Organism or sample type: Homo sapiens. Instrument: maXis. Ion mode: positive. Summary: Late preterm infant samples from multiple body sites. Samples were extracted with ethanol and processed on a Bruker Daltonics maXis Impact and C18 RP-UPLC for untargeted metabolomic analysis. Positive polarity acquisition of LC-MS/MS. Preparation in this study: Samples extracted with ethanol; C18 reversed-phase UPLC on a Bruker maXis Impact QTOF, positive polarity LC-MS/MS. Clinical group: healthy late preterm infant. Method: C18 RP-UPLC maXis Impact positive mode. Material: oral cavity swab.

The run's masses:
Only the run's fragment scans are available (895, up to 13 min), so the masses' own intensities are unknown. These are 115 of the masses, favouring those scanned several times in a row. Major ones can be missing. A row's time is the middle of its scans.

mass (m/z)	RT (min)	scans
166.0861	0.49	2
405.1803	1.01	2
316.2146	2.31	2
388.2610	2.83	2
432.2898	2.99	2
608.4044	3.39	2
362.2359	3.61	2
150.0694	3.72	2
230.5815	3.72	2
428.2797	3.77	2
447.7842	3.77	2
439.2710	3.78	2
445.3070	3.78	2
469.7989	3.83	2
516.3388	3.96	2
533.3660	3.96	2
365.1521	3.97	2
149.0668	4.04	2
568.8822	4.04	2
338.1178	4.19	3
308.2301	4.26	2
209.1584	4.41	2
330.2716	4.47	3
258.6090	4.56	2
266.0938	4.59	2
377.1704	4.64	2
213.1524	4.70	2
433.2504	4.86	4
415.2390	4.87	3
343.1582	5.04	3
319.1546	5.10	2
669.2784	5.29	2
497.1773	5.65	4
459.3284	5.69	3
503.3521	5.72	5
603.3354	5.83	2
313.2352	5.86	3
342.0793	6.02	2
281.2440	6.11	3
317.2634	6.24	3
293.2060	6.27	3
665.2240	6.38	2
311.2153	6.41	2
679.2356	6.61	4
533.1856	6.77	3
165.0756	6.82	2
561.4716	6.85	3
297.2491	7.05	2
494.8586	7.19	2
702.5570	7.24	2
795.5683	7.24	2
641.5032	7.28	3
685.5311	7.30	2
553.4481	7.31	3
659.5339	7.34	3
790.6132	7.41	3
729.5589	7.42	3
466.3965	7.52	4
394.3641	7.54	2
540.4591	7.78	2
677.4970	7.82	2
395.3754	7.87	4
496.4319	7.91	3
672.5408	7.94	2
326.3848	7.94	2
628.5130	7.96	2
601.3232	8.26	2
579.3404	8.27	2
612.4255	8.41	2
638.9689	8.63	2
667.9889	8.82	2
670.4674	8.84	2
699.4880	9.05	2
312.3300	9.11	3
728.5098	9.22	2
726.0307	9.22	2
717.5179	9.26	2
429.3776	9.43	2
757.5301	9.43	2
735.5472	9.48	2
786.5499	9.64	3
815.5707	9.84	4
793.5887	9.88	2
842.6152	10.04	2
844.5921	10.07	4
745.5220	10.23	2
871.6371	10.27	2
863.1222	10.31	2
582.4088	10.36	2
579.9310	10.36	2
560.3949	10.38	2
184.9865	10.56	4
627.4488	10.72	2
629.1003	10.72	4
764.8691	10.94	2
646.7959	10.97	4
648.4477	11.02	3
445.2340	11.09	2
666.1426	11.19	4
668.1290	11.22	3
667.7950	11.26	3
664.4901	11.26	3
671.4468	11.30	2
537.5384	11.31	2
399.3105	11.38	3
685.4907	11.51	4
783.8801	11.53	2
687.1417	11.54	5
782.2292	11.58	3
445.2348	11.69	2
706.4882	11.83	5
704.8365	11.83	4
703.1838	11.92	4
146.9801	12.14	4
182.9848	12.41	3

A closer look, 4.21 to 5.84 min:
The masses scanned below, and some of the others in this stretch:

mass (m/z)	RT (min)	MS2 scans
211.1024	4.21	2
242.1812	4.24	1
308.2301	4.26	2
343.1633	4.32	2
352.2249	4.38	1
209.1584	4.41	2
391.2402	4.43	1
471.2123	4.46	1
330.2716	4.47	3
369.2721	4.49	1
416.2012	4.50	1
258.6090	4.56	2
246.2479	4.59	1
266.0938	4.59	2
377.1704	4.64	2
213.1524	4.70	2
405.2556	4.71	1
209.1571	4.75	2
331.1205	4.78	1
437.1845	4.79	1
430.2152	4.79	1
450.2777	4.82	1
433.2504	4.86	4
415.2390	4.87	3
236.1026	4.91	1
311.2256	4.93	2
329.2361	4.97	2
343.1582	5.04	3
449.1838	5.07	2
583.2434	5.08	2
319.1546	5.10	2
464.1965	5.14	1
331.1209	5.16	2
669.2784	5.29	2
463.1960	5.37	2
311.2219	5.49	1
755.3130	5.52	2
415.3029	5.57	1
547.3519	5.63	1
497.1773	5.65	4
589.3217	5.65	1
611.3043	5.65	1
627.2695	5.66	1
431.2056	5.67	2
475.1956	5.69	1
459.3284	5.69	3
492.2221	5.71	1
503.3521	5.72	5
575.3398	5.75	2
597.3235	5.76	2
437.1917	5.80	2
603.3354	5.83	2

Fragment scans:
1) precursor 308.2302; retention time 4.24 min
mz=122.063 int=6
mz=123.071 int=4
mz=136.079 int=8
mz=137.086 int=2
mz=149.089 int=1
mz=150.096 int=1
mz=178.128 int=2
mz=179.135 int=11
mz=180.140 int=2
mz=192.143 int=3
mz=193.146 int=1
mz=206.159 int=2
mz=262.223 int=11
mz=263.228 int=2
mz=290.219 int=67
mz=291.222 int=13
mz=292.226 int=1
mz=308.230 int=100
Mass differences fit H2O to 290.219, CH2O2 to 262.223. No confident formula. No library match.

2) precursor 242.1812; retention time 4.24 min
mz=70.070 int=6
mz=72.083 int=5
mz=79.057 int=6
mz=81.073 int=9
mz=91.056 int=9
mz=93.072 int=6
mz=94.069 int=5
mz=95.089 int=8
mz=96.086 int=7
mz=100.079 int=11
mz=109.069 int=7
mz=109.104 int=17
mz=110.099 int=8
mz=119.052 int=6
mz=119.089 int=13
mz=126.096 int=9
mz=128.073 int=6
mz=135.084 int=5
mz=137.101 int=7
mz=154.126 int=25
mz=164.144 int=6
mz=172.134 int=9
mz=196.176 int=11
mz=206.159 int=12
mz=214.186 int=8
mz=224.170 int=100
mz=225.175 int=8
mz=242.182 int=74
Mass differences fit H2O to 224.170, 2 H2O to 206.159, CH2O2 to 196.176. No confident formula. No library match.

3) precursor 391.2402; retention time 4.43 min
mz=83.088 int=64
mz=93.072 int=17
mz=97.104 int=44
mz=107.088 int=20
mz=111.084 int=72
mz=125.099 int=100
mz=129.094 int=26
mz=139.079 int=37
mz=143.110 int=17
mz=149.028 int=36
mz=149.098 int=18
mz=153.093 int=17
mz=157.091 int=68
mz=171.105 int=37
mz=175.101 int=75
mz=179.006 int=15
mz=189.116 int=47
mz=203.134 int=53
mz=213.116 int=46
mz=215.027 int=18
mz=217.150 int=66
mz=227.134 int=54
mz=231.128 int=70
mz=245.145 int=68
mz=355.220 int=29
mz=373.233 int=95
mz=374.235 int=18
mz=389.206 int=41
Mass differences fit H2O to 373.233, 2 H2O to 355.220. No confident formula. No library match.

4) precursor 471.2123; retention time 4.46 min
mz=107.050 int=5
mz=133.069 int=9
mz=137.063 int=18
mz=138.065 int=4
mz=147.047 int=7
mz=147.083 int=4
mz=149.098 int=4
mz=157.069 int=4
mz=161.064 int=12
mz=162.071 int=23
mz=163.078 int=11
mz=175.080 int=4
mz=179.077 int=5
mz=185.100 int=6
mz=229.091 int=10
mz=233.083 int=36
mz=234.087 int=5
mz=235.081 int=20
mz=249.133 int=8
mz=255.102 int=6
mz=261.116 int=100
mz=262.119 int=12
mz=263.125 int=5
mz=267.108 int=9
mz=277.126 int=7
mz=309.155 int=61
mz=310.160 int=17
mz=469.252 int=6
C23H32N2NaO7+; most likely C23H32N2O7 as [M+Na]+. No structure assigned. This ion alone may not settle the call.

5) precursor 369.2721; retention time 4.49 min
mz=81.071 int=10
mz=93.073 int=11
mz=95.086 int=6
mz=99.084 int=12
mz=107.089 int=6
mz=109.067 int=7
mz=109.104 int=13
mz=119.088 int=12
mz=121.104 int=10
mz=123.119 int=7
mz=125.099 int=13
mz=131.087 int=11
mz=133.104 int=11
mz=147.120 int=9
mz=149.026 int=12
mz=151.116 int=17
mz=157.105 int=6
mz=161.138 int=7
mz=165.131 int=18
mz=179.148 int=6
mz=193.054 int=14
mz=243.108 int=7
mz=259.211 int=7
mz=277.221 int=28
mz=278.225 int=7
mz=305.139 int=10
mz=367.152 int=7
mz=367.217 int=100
Fragments with one fitting formula: 123.119 C9H15+, 81.071 C6H9+. No confident formula. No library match.

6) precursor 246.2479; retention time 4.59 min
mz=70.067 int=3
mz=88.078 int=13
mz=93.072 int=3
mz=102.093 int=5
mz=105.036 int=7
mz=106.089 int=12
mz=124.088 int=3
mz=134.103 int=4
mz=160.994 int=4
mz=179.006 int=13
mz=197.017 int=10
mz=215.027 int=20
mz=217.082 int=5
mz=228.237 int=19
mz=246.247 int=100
Mass differences fit H2O to 228.237. No confident formula. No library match.

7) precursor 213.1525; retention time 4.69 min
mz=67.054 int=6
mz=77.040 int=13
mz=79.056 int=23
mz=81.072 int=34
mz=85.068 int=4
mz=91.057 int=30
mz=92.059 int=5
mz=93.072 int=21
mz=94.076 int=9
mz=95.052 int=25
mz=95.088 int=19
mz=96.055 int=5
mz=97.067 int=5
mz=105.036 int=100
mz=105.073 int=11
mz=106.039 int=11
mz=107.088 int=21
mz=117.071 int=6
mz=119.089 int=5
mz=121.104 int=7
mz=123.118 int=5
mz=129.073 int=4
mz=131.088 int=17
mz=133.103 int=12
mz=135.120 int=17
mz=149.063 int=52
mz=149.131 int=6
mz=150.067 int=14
Fragments with one fitting formula: 93.072 C7H9+, 79.056 C6H7+. No confident formula. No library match.

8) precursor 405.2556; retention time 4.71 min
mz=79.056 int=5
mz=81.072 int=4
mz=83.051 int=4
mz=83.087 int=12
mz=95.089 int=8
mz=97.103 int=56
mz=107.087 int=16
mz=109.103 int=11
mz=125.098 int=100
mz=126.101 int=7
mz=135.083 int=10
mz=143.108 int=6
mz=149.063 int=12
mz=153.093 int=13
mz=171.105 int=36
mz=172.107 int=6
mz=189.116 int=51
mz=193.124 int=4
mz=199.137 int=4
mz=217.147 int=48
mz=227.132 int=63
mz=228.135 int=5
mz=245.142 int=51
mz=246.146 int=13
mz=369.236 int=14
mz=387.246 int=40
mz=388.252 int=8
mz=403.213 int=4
Mass differences fit H2O to 387.246, 2 H2O to 369.236. Fragments with one fitting formula: 125.098 C8H13O+, 109.103 C8H13+, 107.087 C8H11+, 97.103 C7H13+, 83.087 C6H11+. Formula candidates: C23H37N2O2S+ 0.12. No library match.

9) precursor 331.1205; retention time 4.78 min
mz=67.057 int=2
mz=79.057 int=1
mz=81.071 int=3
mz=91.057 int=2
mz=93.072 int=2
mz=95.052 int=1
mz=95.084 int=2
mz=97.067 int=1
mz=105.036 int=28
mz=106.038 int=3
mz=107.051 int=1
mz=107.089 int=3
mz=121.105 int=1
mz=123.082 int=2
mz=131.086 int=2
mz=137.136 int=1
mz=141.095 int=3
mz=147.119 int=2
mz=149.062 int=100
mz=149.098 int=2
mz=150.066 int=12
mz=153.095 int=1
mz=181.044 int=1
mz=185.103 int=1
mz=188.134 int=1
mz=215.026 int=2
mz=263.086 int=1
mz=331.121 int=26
Ion formula probably C18H19O6+. A better scan would help confirm this. Some main peaks are unassigned, so the spectrum may be mixed.

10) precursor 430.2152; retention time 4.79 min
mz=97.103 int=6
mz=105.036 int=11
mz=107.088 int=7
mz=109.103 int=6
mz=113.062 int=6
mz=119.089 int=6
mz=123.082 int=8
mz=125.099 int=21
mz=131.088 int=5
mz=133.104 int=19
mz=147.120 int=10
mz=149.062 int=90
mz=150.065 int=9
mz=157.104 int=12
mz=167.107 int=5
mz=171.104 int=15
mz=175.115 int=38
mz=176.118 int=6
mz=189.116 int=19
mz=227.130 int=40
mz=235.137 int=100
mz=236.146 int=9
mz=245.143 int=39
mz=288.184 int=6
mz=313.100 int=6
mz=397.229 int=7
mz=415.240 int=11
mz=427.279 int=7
Fragments with one fitting formula: 123.082 C8H11O+, 97.103 C7H13+. Formula candidates: C23H32N3O3S+ 0.20. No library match.

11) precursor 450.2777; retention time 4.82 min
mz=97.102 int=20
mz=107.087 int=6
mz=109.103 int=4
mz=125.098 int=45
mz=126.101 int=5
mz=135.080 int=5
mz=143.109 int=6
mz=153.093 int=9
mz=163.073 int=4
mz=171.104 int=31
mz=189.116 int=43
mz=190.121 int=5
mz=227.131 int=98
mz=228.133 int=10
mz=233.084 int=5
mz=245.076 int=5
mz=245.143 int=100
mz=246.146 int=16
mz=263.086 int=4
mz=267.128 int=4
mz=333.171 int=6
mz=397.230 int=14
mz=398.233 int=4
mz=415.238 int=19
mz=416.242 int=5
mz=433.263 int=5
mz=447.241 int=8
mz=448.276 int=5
Mass differences fit H2O + NH3 to 415.238. Fragments with one fitting formula: 125.098 C8H13O+, 107.087 C8H11+, 97.102 C7H13+. No confident formula. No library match.

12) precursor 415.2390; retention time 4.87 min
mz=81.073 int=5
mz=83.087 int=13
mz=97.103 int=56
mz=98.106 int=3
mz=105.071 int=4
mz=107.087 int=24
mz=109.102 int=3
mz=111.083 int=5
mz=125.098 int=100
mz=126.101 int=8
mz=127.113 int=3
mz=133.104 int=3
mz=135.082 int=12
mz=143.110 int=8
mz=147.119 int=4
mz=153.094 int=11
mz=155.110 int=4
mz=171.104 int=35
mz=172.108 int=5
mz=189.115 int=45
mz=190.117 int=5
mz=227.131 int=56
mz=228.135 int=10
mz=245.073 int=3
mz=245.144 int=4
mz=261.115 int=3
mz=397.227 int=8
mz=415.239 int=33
Fragments with one fitting formula: 125.098 C8H13O+, 107.087 C8H11+, 97.103 C7H13+, 83.087 C6H11+. No confident formula. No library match.

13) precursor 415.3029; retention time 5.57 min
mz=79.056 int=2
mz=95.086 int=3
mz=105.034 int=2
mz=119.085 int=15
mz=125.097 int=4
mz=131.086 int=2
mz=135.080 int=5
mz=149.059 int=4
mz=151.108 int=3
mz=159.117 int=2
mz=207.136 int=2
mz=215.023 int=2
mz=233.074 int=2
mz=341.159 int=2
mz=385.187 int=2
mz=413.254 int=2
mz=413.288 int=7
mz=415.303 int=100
Fragments with one fitting formula: 95.086 C7H11+, 79.056 C6H7+. No confident formula. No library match.

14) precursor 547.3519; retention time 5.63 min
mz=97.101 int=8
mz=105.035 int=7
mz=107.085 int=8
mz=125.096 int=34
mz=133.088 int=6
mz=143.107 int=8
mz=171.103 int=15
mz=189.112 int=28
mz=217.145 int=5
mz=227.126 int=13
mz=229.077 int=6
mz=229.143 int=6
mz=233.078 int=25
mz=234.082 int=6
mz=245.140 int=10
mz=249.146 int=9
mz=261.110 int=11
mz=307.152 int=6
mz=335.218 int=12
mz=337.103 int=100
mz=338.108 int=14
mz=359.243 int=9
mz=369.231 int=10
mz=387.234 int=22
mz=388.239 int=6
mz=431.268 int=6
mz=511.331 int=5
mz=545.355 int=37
Ion formula probably C28H51O10+. A better scan would help confirm this.

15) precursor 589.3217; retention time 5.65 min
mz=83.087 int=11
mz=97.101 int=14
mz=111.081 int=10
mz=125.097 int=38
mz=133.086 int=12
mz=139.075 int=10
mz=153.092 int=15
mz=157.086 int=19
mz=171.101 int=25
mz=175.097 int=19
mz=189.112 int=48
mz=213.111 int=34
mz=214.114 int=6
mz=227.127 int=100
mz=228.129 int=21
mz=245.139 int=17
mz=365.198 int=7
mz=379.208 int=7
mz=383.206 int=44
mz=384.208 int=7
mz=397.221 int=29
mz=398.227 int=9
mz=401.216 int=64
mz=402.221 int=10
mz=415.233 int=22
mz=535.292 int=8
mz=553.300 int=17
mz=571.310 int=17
Mass differences fit H2O to 571.310, 2 H2O to 553.300. Peaks explained: 401.216 C20H33O8+, 227.127 C12H19O4+. Ion formula probably C29H49O12+.

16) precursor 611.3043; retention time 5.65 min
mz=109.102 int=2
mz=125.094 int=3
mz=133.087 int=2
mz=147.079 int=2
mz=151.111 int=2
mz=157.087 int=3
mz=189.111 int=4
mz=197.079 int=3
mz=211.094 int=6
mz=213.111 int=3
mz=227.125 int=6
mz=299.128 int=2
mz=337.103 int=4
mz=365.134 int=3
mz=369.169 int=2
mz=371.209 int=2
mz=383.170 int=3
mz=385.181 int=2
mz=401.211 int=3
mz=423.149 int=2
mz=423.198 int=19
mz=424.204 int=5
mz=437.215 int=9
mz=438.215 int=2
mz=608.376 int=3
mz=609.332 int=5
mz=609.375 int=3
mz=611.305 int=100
Ion formula probably C29H48NaO12+.

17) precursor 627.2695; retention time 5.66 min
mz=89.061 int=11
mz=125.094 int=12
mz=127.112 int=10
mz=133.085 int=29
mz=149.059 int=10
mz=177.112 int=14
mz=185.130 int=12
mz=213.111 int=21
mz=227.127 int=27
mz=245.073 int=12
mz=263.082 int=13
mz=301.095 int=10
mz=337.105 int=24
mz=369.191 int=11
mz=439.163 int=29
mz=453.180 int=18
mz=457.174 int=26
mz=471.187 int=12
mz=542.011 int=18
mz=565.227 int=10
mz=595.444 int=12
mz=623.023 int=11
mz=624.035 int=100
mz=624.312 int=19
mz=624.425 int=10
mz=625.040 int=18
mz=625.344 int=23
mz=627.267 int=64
Ion formula probably C36H39N2O8+. This ion alone may not settle the call.

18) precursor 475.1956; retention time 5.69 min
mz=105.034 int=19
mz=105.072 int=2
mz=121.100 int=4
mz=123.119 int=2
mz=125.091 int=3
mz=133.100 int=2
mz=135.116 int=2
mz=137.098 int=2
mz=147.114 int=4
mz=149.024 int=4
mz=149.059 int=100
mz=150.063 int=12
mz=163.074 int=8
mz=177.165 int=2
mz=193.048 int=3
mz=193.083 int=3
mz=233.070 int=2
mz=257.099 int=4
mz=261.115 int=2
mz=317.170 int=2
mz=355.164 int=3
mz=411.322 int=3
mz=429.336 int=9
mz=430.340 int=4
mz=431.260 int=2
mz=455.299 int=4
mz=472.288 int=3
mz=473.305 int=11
C25H31O9+; most likely C25H30O9 as [M+H]+. No structure assigned. Class: Benzene and substituted derivatives. This ion alone may not settle the call.

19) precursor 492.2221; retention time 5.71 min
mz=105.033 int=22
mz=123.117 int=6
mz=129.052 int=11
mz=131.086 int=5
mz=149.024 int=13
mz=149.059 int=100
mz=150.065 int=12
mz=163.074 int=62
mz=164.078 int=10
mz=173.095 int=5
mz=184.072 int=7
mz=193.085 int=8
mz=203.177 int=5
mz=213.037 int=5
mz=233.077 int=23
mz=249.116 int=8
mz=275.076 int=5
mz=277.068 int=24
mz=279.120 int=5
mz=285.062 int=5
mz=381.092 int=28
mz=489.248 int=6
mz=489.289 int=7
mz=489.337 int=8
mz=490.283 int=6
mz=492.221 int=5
Elutes with scan 18, and the two masses fit one molecule, C25H30O9, as [M+H]+ there and [M+NH4]+ here. So this ion is probably C25H34NO9+.

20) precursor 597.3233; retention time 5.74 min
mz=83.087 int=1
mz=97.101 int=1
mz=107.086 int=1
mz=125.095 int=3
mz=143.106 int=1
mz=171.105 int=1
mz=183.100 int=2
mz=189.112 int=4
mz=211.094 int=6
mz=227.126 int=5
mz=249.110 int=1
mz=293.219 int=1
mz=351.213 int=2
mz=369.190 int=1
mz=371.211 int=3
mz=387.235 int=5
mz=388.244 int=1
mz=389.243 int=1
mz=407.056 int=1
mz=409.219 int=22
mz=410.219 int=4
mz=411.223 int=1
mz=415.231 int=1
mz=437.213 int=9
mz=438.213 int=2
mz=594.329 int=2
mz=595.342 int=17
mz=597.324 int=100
Fragment formulas: 437.213 C21H34NaO8+, 211.094 C9H16NaO4+, 189.112 C9H17O4+. Ion formula probably C29H50NaO11+.

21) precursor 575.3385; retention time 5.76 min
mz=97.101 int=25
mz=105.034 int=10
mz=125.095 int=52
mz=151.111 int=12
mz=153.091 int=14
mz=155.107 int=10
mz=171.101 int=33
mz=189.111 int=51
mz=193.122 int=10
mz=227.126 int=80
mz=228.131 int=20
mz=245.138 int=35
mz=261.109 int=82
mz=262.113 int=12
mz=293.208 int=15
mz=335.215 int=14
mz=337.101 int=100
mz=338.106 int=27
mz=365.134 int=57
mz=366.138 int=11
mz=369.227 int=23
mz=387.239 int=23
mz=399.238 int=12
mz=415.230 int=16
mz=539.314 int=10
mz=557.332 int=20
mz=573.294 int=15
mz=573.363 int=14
Mass differences fit H2O to 557.332. Ion formula probably C29H51O11+.

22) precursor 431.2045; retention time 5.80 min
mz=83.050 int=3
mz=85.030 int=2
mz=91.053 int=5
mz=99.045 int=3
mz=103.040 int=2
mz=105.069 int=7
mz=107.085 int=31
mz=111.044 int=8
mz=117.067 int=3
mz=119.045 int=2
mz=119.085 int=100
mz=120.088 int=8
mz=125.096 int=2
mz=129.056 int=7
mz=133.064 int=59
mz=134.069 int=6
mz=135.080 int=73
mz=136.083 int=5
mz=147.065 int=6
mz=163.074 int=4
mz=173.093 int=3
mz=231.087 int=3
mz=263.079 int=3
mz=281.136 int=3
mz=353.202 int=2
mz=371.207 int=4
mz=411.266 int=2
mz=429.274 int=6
Ion formula probably C24H31O7+.

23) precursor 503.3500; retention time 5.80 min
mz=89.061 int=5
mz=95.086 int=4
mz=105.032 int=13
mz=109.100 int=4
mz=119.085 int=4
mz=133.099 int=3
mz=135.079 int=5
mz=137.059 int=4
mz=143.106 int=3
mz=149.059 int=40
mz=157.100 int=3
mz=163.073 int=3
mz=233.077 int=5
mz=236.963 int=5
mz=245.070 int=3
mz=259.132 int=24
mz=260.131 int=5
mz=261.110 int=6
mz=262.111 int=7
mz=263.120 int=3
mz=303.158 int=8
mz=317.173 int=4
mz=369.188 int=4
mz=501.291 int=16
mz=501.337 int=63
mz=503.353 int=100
Fragments with one fitting formula: 89.061 C4H9O2+. Formula candidates: C29H47N2O5+ 0.18. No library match.

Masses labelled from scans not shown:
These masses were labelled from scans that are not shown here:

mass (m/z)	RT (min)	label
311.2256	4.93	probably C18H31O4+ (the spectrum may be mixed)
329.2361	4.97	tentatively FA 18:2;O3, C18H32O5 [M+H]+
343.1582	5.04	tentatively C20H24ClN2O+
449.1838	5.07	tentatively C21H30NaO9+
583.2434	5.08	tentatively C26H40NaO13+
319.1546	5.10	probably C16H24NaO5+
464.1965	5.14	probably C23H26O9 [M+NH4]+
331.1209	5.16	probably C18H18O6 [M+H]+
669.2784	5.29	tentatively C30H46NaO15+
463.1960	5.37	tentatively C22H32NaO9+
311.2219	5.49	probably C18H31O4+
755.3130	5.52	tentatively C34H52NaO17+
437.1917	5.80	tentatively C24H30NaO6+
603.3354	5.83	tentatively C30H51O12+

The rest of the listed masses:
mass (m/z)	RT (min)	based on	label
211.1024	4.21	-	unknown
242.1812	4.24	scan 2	unknown
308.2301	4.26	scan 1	unknown
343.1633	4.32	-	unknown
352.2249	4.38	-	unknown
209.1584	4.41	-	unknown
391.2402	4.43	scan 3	unknown
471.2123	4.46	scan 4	probably C23H32N2O7 [M+Na]+
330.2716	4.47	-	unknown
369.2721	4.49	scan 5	unknown
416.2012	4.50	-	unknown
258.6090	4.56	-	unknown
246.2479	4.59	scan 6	unknown
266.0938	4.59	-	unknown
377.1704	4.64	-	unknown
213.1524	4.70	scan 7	unknown
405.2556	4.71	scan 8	unknown
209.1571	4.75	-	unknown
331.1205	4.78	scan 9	tentatively C18H19O6+ (the spectrum may be mixed)
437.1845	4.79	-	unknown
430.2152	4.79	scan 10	unknown
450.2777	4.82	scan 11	unknown
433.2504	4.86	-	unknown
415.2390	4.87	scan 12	unknown
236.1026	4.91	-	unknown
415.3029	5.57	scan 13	unknown
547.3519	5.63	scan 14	tentatively C28H51O10+
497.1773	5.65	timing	probably [M+Na]+ of the molecule that gives 475.1956 (C25H30O9)
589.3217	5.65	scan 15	tentatively C29H49O12+
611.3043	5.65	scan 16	tentatively C29H48NaO12+
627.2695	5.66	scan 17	tentatively C36H39N2O8+
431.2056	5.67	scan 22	tentatively C24H31O7+
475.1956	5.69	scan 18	probably C25H30O9 [M+H]+
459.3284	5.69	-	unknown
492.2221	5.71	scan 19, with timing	probably [M+NH4]+ of the molecule that gives 475.1956 (C25H30O9)
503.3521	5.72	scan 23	unknown
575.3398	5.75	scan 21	tentatively C29H51O11+
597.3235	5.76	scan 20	tentatively C29H50NaO11+

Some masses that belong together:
- At 5.69 min, 3 masses probably come from one molecule, C25H30O9: 475.1956 [M+H]+, 497.1773 [M+Na]+ and 492.2221 [M+NH4]+.